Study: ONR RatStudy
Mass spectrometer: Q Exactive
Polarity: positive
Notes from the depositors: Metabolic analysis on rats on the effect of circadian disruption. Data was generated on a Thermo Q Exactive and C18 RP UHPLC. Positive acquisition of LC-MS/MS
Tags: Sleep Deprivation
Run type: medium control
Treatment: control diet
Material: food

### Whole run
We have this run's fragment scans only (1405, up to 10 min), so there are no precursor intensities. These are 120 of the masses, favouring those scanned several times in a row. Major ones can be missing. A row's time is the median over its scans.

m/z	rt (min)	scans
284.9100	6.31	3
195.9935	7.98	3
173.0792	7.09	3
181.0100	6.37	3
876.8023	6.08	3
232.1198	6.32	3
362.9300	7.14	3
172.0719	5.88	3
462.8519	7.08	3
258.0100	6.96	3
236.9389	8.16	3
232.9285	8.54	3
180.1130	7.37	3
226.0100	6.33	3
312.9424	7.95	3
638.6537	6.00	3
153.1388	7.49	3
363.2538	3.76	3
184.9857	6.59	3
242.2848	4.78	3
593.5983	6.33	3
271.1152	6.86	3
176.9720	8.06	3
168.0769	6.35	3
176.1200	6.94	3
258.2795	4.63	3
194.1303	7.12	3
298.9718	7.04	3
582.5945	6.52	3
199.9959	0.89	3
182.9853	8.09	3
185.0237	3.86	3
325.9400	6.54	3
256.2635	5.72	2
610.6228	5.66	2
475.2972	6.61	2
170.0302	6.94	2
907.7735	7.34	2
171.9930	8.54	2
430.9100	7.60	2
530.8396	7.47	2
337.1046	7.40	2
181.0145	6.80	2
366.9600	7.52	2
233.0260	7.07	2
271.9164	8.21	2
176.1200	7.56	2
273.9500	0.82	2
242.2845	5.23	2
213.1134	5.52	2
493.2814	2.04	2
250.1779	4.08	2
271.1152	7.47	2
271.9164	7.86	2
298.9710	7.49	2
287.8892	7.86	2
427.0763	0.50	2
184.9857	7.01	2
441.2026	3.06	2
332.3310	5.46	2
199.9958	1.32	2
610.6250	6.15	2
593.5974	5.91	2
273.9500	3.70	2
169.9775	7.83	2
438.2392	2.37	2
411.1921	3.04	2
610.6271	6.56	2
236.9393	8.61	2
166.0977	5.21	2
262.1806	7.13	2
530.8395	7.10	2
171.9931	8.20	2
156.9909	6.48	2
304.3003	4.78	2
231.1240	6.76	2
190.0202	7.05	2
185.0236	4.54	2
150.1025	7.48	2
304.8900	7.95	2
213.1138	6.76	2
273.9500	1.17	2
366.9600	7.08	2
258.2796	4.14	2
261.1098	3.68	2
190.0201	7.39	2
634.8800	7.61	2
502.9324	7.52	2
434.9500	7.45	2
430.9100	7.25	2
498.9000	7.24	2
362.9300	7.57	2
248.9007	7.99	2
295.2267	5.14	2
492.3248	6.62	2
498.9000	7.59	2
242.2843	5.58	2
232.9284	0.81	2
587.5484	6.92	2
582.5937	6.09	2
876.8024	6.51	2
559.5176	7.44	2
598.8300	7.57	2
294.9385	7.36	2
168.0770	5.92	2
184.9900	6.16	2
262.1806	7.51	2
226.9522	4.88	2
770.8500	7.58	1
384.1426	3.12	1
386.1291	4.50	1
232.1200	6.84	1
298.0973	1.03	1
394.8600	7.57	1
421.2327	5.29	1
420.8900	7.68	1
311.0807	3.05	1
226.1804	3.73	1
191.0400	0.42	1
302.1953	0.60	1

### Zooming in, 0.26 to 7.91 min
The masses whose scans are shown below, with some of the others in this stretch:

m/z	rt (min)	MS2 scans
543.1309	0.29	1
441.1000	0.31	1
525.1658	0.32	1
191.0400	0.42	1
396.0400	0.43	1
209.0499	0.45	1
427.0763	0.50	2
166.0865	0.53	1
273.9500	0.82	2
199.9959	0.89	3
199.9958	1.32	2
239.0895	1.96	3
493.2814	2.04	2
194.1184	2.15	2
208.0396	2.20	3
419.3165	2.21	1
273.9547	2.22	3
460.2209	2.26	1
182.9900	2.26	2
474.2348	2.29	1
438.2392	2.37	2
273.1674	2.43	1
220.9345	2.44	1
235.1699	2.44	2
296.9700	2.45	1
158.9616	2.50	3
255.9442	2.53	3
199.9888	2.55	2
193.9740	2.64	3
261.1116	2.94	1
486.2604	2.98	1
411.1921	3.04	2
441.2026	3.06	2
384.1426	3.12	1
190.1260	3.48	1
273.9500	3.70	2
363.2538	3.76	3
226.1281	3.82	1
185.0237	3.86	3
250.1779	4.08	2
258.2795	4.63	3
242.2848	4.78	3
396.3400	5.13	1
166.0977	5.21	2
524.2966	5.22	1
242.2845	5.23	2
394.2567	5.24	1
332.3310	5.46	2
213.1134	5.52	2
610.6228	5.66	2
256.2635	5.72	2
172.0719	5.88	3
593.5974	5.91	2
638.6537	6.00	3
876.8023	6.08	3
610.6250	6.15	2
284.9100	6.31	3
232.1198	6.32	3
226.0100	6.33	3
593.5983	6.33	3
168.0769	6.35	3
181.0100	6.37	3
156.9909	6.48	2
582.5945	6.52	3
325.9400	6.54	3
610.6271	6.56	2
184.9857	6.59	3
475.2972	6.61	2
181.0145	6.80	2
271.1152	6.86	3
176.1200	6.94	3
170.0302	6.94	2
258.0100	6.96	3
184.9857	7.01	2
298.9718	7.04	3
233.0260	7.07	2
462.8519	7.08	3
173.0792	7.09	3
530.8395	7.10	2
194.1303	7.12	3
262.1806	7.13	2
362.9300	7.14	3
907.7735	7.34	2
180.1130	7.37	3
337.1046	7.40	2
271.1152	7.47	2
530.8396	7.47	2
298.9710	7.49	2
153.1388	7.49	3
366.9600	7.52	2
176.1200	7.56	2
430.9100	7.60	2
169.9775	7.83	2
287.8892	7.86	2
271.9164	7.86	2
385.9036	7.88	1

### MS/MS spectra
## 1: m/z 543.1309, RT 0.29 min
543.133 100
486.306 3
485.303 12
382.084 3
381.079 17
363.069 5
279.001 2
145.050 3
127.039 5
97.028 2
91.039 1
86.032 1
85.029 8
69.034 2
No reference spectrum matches. Formula: undetermined. Neutral losses: C6H10O5 to 381.079, C6H12O6 to 363.069. Fragments with one fitting formula: 91.039 C3H7O3+, 85.029 C4H5O2+, 69.034 C4H5O+.

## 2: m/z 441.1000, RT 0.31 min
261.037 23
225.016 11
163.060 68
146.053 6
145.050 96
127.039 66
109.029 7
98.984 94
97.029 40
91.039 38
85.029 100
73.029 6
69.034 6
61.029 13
Likely formula C12H25O15P ([M+H]+, ion C12H26O15P+).
Fragment ions:
  61.029: C2H5O2+
  69.034: C4H5O+
  73.029: C3H5O2+
  85.029: C4H5O2+
  91.039: C3H7O3+
  97.029: C5H5O2+
  98.984: H4O4P+
  109.029: C6H5O2+
  127.039: C6H7O3+
  145.050: C6H9O4+
  163.060: C6H11O5+
  225.016: C6H10O7P+
  261.037: C6H14O9P+

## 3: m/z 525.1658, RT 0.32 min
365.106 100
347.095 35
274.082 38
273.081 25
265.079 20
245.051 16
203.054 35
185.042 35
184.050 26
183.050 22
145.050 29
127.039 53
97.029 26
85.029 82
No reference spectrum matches. Formula: undetermined. Fragments with one fitting formula: 85.029 C4H5O2+.

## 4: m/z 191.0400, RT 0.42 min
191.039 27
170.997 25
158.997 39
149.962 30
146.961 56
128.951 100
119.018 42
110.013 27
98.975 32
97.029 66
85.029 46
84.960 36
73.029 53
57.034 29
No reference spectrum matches. Formula: undetermined.

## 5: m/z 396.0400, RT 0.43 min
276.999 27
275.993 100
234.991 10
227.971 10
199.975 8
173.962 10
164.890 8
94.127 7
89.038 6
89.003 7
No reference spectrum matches. Ranked ion formulas (unconfirmed): C11H19NNaO9S2+ 0.49; C16H14NO9S+ 0.14. Fragments with one fitting formula: 89.038 C7H5+.

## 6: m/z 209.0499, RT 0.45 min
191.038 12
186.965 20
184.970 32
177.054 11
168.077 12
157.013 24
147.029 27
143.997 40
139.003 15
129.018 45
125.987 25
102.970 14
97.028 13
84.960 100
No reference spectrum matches. Formula: undetermined. Neutral losses: H2O to 191.038.

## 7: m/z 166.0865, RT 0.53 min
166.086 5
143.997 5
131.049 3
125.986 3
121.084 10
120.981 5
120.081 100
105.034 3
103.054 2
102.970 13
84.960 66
[M+H]+ of C9H11NO2, probably Phenylalanine, NC(Cc1ccccc1)C(=O)O.
Candidates for C9H11NO2 [M+H]+, with the chance of each:
  Phenylalanine, NC(Cc1ccccc1)C(=O)O (83%)
  none of these (17%)
Fragment ions:
  120.081: C8H10N+ phenylalanine immonium
  166.086: C9H12NO2+ precursor

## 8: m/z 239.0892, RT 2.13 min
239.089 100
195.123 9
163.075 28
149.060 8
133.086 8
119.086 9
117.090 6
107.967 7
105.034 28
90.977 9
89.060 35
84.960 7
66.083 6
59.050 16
Likely formula C10H16O5 ([M+Na]+, ion C10H16NaO5+). A better scan would help confirm this.
Fragment ions:
  59.050: C3H7O+
  89.060: C4H9O2+
  105.034: C7H5O+
  117.090: C6H13O2+
  119.086: C9H11+
  133.086: C6H13O3+
  149.060: C9H9O2+
  163.075: C10H11O2+
  239.089: C10H16NaO5+ precursor

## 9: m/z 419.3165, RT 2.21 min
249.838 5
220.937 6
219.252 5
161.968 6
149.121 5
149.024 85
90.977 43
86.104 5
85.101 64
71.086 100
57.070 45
Likely formula C26H42O4 ([M+H]+, ion C26H43O4+). Likely class: Benzene and substituted derivatives.
Fragment ions:
  57.070: C4H9+
  71.086: C5H11+
  85.101: C6H13+
  149.024: C8H5O3+

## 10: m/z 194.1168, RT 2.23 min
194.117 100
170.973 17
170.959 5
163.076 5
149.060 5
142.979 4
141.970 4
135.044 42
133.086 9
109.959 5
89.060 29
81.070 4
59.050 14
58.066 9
Likely formula C11H15NO2 ([M+H]+, ion C11H16NO2+).
Candidates for C11H15NO2 [M+H]+, with the chance of each:
  CNC(C)Cc1cccc(C(=O)O)c1 (in silico) (9%)
  4-[2-(methylamino)propyl]benzoic acid, CNC(C)Cc1ccc(C(=O)O)cc1 (7%)
  none of these (84%)
Fragment ions:
  58.066: C3H8N+
  59.050: C3H7O+
  81.070: C6H9+
  135.044: C8H7O2+ (loss of C3H9N)
  149.060: C9H9O2+ (loss of C2H7N)
  163.076: C10H11O2+ (loss of CH5N)
  194.117: C11H16NO2+ precursor

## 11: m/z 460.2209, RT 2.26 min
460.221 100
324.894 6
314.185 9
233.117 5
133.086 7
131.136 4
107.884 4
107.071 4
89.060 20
Best ion formula, uncertain: C25H31N3NaO4+.
Fragment ions:
  107.071: C4H11O3+
  233.117: C14H17O3+
  460.221: C25H31N3NaO4+ precursor

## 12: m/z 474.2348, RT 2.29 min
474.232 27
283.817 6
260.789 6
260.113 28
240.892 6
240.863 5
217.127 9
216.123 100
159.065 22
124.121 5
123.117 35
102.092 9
Best ion formula, uncertain: C22H36NO10+.
Fragment ions:
  102.092: C5H12NO+
  123.117: C9H15+
  159.065: C7H11O4+
  216.123: C10H18NO4+
  260.113: C11H18NO6+
  474.232: C22H36NO10+ precursor

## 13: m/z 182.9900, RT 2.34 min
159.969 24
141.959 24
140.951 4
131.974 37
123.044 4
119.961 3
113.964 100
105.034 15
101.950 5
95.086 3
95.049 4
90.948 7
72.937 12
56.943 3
Likely inorganic or metal-containing ion.

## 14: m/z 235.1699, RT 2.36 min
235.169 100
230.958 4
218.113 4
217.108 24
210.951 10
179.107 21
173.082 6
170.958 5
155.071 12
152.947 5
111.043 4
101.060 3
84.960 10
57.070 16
Composition C15H23O2+; not identified further.

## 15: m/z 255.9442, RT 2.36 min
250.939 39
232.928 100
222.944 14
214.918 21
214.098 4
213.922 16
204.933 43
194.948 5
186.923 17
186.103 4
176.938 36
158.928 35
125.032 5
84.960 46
Likely inorganic or metal-containing ion.

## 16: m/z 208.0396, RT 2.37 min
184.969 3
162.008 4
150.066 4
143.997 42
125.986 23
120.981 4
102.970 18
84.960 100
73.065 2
Reads as calcium adduct ion (CaC7H10N3O2+).

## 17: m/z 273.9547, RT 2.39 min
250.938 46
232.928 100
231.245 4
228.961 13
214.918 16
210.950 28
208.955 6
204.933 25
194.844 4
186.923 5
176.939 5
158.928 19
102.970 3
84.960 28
Likely inorganic or metal-containing ion.

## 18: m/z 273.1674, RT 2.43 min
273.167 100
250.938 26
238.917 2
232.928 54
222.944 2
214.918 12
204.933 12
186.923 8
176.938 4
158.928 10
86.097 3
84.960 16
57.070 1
Likely inorganic or metal-containing ion.

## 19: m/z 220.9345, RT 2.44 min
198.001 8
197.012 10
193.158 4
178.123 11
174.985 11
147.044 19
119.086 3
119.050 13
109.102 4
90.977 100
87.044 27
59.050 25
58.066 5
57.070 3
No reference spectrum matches. Formula: undetermined.

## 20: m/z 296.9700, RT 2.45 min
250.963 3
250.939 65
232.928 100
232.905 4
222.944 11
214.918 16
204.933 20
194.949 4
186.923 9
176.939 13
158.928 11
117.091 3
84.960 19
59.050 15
Likely inorganic or metal-containing ion.

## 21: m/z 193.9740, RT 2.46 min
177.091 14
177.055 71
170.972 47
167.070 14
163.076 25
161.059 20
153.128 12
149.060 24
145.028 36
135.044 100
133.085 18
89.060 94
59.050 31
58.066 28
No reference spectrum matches. Formula: undetermined.

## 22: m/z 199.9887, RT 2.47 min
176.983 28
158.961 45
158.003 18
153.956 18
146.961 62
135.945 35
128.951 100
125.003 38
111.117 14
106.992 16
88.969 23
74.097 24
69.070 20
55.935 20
Likely inorganic or metal-containing ion.

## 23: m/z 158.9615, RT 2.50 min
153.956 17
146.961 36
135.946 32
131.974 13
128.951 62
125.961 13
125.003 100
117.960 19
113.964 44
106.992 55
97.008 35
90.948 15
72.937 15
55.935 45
Likely salt cluster ion.

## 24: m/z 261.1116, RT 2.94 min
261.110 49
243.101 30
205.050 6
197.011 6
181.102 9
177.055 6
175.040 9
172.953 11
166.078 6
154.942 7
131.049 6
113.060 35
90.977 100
Best ion formula, uncertain: C15H17O4+. A better scan would help confirm this.

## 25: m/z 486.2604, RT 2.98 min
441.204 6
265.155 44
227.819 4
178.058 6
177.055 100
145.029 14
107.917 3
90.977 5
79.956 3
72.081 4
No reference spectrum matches. Ranked ion formulas (unconfirmed): C26H36N3O6+ 0.17.

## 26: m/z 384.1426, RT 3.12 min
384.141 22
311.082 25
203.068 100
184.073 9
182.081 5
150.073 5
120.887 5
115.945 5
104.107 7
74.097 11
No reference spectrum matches. Formula: undetermined. Fragments with one fitting formula: 104.107 C5H14NO+, 74.097 C4H12N+.

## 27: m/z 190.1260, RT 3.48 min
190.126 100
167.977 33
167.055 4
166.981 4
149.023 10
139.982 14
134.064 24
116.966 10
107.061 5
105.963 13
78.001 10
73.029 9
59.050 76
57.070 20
Likely formula C9H19NOS ([M+H]+, ion C9H20NOS+).
Candidates for C9H19NOS [M+H]+, with the chance of each:
  dibutylcarbamothioic S-acid, CCCCN(CCCC)C(=O)S (5%)
  bis(2-methylpropyl)carbamothioic S-acid, CC(C)CN(CC(C)C)C(=O)S (5%)
  none of these (90%)
Fragment ions:
  57.070: C4H9+
  59.050: C3H7O+
  78.001: CH4NOS+
  134.064: C5H12NOS+ (loss of C4H8)
  190.126: C9H20NOS+ precursor

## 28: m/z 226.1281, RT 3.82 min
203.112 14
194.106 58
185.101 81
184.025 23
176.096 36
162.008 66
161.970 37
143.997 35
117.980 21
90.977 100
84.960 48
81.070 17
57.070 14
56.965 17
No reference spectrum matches. Formula: undetermined. Fragments with one fitting formula: 81.070 C6H9+, 57.070 C4H9+.

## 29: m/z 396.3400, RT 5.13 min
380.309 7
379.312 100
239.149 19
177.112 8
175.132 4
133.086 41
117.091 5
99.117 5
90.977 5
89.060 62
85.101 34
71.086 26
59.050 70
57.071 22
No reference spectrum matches. Formula: undetermined. Neutral losses: NH3 to 379.312. Fragments with one fitting formula: 99.117 C7H15+, 89.060 C4H9O2+, 85.101 C6H13+, 71.086 C5H11+, 59.050 C3H7O+, 57.071 C4H9+. Often a marker: 89.060 (polyethylene glycol unit); isomers are possible.

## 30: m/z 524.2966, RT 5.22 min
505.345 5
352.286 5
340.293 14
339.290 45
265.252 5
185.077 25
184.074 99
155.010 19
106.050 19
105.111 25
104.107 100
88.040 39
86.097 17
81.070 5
Probably LPS 18:1, C24H46NO9P, as [M+H]+. A better scan would help confirm this.
Fragment ions:
  81.070: C6H9+
  86.097: C5H12N+
  88.040: C3H6NO2+
  104.107: C5H14NO+
  106.050: C3H8NO3+
  155.010: C3H8O5P+
  184.074: C5H15NO4P+
  265.252: C18H33O+
  339.290: C21H39O3+
  352.286: C21H38NO3+

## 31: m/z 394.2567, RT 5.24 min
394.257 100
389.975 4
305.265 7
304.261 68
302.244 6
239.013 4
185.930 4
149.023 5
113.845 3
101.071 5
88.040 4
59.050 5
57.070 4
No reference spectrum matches. Formula: undetermined. Fragments with one fitting formula: 101.071 C4H9N2O+, 88.040 C3H6NO2+, 59.050 C3H7O+, 57.070 C4H9+.

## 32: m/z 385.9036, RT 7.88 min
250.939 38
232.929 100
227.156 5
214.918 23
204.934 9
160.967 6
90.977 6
Likely inorganic or metal-containing ion.

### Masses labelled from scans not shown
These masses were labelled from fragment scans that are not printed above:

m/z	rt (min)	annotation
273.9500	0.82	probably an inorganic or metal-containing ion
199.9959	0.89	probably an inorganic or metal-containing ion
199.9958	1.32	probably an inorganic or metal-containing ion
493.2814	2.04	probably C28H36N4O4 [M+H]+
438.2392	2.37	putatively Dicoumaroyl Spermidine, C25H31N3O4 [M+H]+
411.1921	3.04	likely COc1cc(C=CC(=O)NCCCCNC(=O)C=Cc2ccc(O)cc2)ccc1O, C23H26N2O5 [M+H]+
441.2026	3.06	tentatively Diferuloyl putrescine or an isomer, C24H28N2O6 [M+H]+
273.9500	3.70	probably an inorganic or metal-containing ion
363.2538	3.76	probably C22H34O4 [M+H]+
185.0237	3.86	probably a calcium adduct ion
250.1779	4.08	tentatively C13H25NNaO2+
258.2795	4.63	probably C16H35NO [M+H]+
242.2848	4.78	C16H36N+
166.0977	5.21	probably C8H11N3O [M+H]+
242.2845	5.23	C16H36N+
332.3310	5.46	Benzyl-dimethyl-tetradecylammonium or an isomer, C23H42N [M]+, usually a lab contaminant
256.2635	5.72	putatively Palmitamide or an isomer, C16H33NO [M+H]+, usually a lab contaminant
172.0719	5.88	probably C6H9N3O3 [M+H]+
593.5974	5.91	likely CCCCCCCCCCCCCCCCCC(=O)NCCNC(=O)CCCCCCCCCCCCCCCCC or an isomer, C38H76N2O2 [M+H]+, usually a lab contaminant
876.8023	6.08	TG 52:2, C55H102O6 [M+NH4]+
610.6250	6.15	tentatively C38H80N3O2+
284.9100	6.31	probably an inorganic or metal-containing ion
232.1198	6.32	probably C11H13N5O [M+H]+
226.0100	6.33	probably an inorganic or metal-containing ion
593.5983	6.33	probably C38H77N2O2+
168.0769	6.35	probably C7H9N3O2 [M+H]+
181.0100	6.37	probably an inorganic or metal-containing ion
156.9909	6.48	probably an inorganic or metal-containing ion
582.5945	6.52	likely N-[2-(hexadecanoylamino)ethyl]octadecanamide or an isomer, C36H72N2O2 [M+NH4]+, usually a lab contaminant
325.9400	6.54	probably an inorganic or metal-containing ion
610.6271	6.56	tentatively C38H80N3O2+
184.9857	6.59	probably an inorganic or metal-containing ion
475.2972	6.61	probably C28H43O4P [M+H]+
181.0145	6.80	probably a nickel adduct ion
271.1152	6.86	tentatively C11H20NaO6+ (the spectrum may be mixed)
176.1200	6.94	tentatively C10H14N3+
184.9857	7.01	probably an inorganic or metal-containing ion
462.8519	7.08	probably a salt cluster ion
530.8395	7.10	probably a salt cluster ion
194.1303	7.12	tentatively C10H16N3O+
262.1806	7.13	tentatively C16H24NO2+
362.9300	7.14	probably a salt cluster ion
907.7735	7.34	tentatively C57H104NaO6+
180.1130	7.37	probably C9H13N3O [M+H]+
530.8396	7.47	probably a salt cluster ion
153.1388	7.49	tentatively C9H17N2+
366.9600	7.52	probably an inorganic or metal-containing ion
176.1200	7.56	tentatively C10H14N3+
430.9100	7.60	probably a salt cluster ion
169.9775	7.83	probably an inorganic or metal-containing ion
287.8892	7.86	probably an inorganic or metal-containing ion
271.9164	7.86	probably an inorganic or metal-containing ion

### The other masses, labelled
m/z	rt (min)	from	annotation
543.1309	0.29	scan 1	unknown
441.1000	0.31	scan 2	probably C12H25O15P [M+H]+
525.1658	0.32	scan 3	unknown
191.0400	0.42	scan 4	unknown
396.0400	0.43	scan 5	unknown
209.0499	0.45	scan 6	unknown
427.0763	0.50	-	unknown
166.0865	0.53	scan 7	likely Phenylalanine, C9H11NO2 [M+H]+
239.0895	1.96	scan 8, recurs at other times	probably C10H16O5 [M+Na]+ (perhaps background, or a peak's tail)
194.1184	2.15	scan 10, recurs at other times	probably C11H15NO2 [M+H]+ (perhaps background, or a peak's tail)
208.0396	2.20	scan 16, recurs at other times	probably a calcium adduct ion (perhaps background, or a peak's tail)
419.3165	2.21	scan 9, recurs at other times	probably C26H42O4 [M+H]+ (perhaps background, or a peak's tail)
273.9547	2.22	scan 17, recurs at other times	probably an inorganic or metal-containing ion (perhaps background, or a peak's tail)
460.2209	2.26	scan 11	tentatively C25H31N3NaO4+
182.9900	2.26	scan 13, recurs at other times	probably an inorganic or metal-containing ion (perhaps background, or a peak's tail)
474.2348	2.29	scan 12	tentatively C22H36NO10+
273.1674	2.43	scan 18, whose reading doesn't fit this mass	unknown
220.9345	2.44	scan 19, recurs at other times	unknown (perhaps background, or a peak's tail)
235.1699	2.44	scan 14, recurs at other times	probably C15H23O2+ (perhaps background, or a peak's tail)
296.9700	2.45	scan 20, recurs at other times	probably an inorganic or metal-containing ion (perhaps background, or a peak's tail)
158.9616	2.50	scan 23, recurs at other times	probably a salt cluster ion (perhaps background, or a peak's tail)
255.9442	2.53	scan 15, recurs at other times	probably an inorganic or metal-containing ion (perhaps background, or a peak's tail)
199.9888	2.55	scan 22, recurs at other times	probably an inorganic or metal-containing ion (perhaps background, or a peak's tail)
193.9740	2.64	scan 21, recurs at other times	unknown (perhaps background, or a peak's tail)
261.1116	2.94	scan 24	tentatively C15H17O4+
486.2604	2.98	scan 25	unknown
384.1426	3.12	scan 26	unknown
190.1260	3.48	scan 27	probably C9H19NOS [M+H]+
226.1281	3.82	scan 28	unknown
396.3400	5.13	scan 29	unknown
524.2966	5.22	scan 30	likely LPS 18:1, C24H46NO9P [M+H]+
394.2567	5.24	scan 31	unknown
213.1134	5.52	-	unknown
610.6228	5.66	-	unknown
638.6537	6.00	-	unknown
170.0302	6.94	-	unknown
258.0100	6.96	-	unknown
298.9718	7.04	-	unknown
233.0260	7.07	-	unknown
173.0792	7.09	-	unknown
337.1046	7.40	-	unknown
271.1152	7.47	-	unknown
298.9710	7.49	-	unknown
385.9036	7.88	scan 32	probably an inorganic or metal-containing ion